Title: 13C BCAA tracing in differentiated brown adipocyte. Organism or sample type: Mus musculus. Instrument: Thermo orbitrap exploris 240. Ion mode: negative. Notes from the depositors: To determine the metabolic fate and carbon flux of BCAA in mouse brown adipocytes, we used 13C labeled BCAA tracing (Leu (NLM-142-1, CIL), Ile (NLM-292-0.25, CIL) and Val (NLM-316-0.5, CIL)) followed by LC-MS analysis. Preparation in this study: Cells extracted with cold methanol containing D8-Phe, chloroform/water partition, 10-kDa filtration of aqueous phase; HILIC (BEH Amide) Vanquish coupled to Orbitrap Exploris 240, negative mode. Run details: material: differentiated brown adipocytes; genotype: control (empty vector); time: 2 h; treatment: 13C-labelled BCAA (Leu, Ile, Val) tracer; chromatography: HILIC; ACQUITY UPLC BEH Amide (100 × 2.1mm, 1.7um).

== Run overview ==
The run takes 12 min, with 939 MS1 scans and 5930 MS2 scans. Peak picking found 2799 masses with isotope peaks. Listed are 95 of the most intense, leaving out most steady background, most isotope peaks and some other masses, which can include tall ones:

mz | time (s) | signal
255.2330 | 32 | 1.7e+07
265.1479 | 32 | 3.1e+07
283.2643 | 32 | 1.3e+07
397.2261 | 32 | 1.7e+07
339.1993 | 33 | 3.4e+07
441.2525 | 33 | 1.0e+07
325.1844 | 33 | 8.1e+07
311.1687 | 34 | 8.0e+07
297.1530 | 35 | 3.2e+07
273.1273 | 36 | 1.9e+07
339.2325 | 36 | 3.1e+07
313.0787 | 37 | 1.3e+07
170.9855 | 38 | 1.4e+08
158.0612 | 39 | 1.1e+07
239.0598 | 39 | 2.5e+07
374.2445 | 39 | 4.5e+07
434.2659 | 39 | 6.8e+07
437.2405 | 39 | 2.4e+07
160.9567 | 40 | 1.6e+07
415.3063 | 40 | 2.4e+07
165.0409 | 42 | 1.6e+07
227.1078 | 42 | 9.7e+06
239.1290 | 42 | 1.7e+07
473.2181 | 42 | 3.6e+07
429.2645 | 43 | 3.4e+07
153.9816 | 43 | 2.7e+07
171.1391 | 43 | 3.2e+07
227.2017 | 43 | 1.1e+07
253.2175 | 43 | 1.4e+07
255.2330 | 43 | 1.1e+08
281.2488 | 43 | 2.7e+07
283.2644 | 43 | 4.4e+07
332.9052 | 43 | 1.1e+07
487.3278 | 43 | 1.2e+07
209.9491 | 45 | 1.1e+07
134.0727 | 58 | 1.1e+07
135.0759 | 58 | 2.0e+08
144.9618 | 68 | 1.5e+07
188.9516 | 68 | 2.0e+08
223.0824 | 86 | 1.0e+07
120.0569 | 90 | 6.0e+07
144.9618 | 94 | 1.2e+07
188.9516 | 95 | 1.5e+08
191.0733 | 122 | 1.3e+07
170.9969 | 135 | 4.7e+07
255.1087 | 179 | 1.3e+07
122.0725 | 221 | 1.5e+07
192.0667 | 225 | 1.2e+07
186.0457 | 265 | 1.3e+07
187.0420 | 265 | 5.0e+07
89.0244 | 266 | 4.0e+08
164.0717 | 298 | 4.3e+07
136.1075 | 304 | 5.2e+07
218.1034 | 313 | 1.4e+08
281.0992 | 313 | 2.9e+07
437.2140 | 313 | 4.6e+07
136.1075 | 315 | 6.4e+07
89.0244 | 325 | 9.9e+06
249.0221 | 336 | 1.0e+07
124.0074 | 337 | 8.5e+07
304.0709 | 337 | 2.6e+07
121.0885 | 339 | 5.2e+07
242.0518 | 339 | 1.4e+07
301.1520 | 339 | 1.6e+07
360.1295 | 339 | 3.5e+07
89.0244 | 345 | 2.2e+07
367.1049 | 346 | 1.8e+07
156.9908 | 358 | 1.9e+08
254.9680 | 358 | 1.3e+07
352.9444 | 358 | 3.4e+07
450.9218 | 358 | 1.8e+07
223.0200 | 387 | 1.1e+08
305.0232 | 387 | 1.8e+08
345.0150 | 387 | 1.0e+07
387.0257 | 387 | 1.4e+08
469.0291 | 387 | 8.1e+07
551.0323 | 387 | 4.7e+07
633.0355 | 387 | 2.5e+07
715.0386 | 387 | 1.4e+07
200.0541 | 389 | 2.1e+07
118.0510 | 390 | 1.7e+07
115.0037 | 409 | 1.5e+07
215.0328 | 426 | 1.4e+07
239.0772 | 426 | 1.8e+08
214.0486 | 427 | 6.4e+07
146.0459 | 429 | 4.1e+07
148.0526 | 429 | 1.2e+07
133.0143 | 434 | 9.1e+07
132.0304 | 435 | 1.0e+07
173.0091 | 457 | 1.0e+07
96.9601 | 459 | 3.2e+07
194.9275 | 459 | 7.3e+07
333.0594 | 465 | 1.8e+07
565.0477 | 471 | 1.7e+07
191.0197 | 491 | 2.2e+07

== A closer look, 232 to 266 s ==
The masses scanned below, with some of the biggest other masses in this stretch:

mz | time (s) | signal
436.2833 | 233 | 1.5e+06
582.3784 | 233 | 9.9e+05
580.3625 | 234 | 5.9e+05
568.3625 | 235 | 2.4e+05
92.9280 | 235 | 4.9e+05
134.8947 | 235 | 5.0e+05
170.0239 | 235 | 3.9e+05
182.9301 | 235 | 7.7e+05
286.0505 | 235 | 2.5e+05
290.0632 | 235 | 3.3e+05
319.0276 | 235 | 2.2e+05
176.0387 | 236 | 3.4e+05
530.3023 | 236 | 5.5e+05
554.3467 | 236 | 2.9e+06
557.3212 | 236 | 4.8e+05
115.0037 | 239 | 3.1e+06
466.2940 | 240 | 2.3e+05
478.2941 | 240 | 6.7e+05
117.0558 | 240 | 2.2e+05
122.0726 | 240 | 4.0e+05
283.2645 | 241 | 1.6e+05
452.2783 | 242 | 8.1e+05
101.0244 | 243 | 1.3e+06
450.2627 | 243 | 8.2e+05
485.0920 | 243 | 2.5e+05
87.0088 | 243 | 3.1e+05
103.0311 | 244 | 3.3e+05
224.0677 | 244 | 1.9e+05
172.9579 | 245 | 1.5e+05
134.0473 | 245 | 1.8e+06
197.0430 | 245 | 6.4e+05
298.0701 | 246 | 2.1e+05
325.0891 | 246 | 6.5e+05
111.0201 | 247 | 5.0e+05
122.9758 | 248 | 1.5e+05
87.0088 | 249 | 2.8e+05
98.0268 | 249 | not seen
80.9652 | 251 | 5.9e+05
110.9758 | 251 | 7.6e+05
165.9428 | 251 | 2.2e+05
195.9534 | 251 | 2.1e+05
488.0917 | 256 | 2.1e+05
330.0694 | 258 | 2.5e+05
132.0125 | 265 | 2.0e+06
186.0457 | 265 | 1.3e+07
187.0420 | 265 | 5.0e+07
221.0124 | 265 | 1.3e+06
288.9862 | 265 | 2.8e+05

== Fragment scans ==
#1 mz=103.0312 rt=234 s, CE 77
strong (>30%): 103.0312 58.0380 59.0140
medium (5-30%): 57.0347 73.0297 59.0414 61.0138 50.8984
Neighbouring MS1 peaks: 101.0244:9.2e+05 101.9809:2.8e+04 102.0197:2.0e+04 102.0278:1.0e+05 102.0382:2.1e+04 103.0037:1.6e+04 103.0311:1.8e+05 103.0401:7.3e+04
C4H5O3-; most likely C4H6O3 as [M-H]-. No structure assigned. The selected precursor is its M+2 isotope peak. Estimated probability 0.90.

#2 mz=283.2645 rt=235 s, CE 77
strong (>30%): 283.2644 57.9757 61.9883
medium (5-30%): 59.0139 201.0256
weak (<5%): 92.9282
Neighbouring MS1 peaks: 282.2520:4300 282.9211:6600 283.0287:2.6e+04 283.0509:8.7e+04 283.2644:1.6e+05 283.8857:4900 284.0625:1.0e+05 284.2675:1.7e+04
Ion formula C18H35O2-; adduct and structure open. Some main peaks are unassigned, so the spectrum may be mixed.

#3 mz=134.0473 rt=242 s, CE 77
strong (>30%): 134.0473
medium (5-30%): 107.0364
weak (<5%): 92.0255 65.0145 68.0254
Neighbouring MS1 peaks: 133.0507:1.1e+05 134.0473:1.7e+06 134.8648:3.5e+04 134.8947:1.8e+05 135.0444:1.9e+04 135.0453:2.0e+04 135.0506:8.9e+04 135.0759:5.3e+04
[M-H]- of C5H5N5: Adenine, Nc1nc[nH]c2ncnc1-2. Estimated probability 0.95.
Ranked candidates for C5H5N5 [M-H]-: Adenine, Nc1nc[nH]c2ncnc1-2 0.95; none of these 0.05
Assigned peaks: m/z 65.0145 C3HN2-; m/z 92.0255 C4H2N3-; m/z 107.0364 C4H3N4-; m/z 134.0473 C5H4N5- (precursor)

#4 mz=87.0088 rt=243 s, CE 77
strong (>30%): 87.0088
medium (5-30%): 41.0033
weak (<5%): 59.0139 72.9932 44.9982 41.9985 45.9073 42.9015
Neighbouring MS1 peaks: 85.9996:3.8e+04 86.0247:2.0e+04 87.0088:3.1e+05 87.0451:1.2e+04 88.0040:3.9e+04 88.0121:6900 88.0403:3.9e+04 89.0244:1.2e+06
Ion formula C3H3O3-; adduct and structure open. Estimated probability 1.00.
Assigned peaks: m/z 41.0033 C2HO-; m/z 44.9982 CHO2-; m/z 59.0139 C2H3O2-; m/z 72.9932 C2HO3-; m/z 87.0088 C3H3O3- (precursor)

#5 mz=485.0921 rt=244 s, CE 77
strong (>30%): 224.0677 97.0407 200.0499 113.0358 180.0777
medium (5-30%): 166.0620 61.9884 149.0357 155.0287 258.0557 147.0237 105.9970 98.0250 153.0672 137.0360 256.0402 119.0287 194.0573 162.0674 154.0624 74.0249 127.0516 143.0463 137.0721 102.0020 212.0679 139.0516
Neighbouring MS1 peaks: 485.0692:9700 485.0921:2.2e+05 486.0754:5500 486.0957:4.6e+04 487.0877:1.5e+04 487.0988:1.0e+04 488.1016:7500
Probably not a sample metabolite as such: magnesium adduct ion, MgC17H22N4O9Cl-. Estimated probability 0.55.

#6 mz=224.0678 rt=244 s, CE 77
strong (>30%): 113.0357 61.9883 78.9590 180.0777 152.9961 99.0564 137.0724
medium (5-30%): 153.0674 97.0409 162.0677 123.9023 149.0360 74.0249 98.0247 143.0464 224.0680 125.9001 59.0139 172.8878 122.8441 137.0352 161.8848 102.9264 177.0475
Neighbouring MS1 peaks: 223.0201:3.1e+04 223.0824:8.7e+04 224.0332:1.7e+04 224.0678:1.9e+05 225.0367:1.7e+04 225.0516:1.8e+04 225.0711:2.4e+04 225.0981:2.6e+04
Ion formula C9H10N3O4-; adduct and structure open. Estimated probability 0.98. Class: Carboxylic acids and derivatives. A better scan would help confirm this.
Assigned peaks: m/z 59.0139 C2H3O2-; m/z 74.0249 C2H4NO2-; m/z 97.0409 C4H5N2O-; m/z 98.0247 C4H4NO2-; m/z 99.0564 C4H7N2O-; m/z 113.0357 C4H5N2O2-; m/z 137.0352 C6H5N2O2-; m/z 137.0724 C7H9N2O-; m/z 143.0464 C5H7N2O3-; m/z 149.0360 C7H5N2O2-; m/z 153.0674 C7H9N2O2-; m/z 162.0677 C8H8N3O-; m/z 180.0777 C8H10N3O2-; m/z 224.0680 C9H10N3O4- (precursor)

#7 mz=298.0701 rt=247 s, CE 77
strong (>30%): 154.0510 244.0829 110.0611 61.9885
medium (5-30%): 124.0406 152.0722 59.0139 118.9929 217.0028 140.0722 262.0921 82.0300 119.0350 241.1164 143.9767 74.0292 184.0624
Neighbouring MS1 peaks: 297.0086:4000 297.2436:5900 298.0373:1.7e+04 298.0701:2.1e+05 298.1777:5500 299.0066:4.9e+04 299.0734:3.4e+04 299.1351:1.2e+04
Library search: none. Candidate ion formulas, none certain: C10H17ClNO7-, score 0.46. By mass alone: 154.0510 C7H8NO3-, 152.0722 C8H10NO2-, 140.0722 C7H10NO2-, 124.0406 C6H6NO2-, 119.0350 C4H7O4-, 110.0611 C6H8NO-, 82.0300 C4H4NO-, 59.0139 C2H3O2-.

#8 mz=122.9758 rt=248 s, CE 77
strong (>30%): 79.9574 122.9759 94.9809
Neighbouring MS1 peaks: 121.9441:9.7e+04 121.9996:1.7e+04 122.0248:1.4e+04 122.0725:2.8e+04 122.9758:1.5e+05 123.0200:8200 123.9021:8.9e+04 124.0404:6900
C2H3O4S-; most likely C2H4O4S as [M-H]-. No structure assigned. Estimated probability 0.99. Class: Organic sulfonic acids and derivatives.
Ranked candidates for C2H4O4S [M-H]-: Sulfoacetaldehyde, O=CCS(=O)(=O)O 0.48; oxirane-2-sulfonic acid, O=S(=O)(O)C1CO1 0.04; none of these 0.48
Assigned peaks: m/z 94.9809 CH3O3S-; m/z 122.9759 C2H3O4S- (precursor)

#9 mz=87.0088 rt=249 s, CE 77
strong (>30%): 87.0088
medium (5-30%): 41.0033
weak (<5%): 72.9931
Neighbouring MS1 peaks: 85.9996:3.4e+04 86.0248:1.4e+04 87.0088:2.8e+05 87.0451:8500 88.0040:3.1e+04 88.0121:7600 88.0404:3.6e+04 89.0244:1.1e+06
Ion formula C3H3O3-; adduct and structure open. Estimated probability 0.98.
Assigned peaks: m/z 41.0033 C2HO-; m/z 72.9931 C2HO3-; m/z 87.0088 C3H3O3- (precursor)

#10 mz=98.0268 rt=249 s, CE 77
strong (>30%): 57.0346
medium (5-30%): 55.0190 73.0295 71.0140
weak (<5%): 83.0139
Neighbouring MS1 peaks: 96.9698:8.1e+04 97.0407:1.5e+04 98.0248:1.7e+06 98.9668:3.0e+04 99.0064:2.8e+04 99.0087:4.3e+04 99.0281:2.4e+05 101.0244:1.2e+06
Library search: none. No confident formula. By mass alone: 71.0140 C3H3O2-.

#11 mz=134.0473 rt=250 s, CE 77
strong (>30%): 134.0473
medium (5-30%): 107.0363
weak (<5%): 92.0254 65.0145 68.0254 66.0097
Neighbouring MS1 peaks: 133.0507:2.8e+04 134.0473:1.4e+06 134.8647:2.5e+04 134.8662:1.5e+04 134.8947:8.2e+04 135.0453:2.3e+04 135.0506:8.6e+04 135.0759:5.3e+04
[M-H]- of C5H5N5: Adenine, Nc1nc[nH]c2ncnc1-2. Estimated probability 0.95.
Ranked candidates for C5H5N5 [M-H]-: Adenine, Nc1nc[nH]c2ncnc1-2 0.95; none of these 0.05
Assigned peaks: m/z 65.0145 C3HN2-; m/z 92.0254 C4H2N3-; m/z 107.0363 C4H3N4-; m/z 134.0473 C5H4N5- (precursor)

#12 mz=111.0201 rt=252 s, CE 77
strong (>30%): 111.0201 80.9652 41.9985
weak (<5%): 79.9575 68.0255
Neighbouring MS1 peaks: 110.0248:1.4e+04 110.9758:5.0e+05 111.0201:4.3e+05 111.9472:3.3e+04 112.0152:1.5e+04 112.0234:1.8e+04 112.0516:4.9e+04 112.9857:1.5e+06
C4H3N2O2-; most likely C4H4N2O2 as [M-H]-. No structure assigned. The spectrum may be mixed.

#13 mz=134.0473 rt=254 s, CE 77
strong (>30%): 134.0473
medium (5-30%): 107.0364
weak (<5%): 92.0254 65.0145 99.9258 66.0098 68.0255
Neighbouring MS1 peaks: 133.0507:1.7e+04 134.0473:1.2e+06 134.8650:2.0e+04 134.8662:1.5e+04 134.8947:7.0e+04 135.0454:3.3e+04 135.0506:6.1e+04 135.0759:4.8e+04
[M-H]- of C5H5N5: Adenine, Nc1nc[nH]c2ncnc1-2. Estimated probability 0.95.
Ranked candidates for C5H5N5 [M-H]-: Adenine, Nc1nc[nH]c2ncnc1-2 0.95; none of these 0.05
Assigned peaks: m/z 65.0145 C3HN2-; m/z 92.0254 C4H2N3-; m/z 107.0364 C4H3N4-; m/z 134.0473 C5H4N5- (precursor)

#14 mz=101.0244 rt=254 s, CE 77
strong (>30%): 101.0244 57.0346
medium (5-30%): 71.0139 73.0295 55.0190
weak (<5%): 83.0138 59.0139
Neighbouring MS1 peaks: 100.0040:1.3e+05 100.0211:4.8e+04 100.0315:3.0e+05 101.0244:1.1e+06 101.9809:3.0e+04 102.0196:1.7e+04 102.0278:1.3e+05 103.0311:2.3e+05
Ion formula C4H5O3-; adduct and structure open. Estimated probability 1.00.
Assigned peaks: m/z 55.0190 C3H3O-; m/z 57.0346 C3H5O-; m/z 59.0139 C2H3O2-; m/z 71.0139 C3H3O2-; m/z 73.0295 C3H5O2-; m/z 83.0138 C4H3O2-; m/z 101.0244 C4H5O3- (precursor)

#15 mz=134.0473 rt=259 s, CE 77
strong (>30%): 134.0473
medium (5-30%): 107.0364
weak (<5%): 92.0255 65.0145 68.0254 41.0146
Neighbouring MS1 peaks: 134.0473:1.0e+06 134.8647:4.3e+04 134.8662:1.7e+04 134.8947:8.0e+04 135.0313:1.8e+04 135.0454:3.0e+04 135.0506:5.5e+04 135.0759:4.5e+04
Adenine, C5H5N5, [M-H]-, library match (level 2). SMILES Nc1ncnc2nc[nH]c12.
Assigned peaks: m/z 65.0145 C3HN2-; m/z 92.0255 C4H2N3-; m/z 107.0364 C4H3N4-; m/z 134.0473 C5H4N5- (precursor)

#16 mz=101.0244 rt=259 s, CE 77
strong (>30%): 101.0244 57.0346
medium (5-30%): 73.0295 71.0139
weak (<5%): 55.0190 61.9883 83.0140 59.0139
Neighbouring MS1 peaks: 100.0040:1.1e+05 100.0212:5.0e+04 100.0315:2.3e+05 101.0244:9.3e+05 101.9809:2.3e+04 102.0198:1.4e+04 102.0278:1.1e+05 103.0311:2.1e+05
Ion formula C4H5O3-; adduct and structure open. Estimated probability 1.00.
Assigned peaks: m/z 55.0190 C3H3O-; m/z 57.0346 C3H5O-; m/z 59.0139 C2H3O2-; m/z 71.0139 C3H3O2-; m/z 73.0295 C3H5O2-; m/z 83.0140 C4H3O2-; m/z 101.0244 C4H5O3- (precursor)

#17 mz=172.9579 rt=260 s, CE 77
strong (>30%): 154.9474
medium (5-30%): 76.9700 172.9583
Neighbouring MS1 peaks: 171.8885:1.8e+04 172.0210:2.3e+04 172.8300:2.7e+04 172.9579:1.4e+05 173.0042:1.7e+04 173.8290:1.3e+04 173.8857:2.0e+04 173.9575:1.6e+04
Likely inorganic or metal-containing ion. Estimated probability 0.65.

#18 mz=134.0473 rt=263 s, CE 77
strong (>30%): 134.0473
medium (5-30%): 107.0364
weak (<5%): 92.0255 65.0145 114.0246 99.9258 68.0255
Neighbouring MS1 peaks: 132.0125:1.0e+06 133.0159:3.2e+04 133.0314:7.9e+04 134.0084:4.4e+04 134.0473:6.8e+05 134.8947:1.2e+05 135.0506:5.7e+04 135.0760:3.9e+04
[M-H]- of C5H5N5: Adenine, Nc1nc[nH]c2ncnc1-2. Estimated probability 0.94.
Ranked candidates for C5H5N5 [M-H]-: Adenine, Nc1nc[nH]c2ncnc1-2 0.94; none of these 0.06
Assigned peaks: m/z 65.0145 C3HN2-; m/z 92.0255 C4H2N3-; m/z 107.0364 C4H3N4-; m/z 134.0473 C5H4N5- (precursor)

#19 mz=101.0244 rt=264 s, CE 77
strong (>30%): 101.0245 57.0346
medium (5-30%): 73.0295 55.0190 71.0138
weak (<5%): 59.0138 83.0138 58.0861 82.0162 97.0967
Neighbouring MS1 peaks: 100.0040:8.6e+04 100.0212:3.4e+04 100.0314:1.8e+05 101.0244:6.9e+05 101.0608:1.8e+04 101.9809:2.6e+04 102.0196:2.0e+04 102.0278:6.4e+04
Ion formula C4H5O3-; adduct and structure open. Estimated probability 1.00.
Assigned peaks: m/z 55.0190 C3H3O-; m/z 57.0346 C3H5O-; m/z 59.0138 C2H3O2-; m/z 71.0138 C3H3O2-; m/z 73.0295 C3H5O2-; m/z 83.0138 C4H3O2-; m/z 101.0245 C4H5O3- (precursor)

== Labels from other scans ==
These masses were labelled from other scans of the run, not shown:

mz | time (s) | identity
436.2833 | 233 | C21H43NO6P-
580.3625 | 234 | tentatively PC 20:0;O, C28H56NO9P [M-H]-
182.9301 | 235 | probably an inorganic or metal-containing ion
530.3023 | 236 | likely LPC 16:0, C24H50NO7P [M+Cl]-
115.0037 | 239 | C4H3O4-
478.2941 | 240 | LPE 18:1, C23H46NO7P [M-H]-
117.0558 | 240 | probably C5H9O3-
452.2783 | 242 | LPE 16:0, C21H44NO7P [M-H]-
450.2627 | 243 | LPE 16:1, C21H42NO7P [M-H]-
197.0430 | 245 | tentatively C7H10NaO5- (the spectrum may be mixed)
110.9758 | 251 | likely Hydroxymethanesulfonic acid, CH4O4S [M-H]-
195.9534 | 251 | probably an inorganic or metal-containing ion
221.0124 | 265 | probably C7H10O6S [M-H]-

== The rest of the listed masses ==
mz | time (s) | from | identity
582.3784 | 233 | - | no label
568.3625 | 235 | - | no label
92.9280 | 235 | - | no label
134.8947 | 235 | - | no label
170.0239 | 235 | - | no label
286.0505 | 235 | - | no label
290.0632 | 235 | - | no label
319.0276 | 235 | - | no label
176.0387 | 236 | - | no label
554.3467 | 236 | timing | probably [M+CH3COO]- of the molecule that gives 530.3023 (likely LPC 16:0)
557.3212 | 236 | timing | probably [M+NO3]- of the molecule that gives 530.3023 (likely LPC 16:0)
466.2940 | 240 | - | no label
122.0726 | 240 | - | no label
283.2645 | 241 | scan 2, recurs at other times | probably C18H35O2- (the spectrum may be mixed) (perhaps background, or a peak's tail)
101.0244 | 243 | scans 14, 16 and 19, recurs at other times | C4H5O3- (perhaps background, or a peak's tail)
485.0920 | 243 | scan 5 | probably a magnesium adduct ion
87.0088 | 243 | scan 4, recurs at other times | C3H3O3- (perhaps background, or a peak's tail)
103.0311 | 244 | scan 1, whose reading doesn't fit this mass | no label
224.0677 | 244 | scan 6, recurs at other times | probably C9H10N3O4- (perhaps background, or a peak's tail)
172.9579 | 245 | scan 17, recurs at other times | probably an inorganic or metal-containing ion (perhaps background, or a peak's tail)
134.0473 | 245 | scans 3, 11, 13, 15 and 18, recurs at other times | Adenine, C5H5N5 [M-H]- (perhaps background, or a peak's tail)
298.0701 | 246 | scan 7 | no label
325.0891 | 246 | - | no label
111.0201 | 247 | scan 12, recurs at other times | probably C4H4N2O2 [M-H]- (the spectrum may be mixed) (perhaps background, or a peak's tail)
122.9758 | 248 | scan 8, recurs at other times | probably C2H4O4S [M-H]- (perhaps background, or a peak's tail)
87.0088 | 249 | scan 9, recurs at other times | C3H3O3- (perhaps background, or a peak's tail)
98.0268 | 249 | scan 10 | no label
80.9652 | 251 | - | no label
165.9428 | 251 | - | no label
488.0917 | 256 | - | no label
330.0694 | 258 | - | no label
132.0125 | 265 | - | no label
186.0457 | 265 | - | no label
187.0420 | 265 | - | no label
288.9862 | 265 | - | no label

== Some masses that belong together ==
- At 236 s, 3 masses probably come from one molecule, likely LPC 16:0 (C24H50NO7P): 530.3023 [M+Cl]-, 554.3467 [M+CH3COO]- and 557.3212 [M+NO3]-.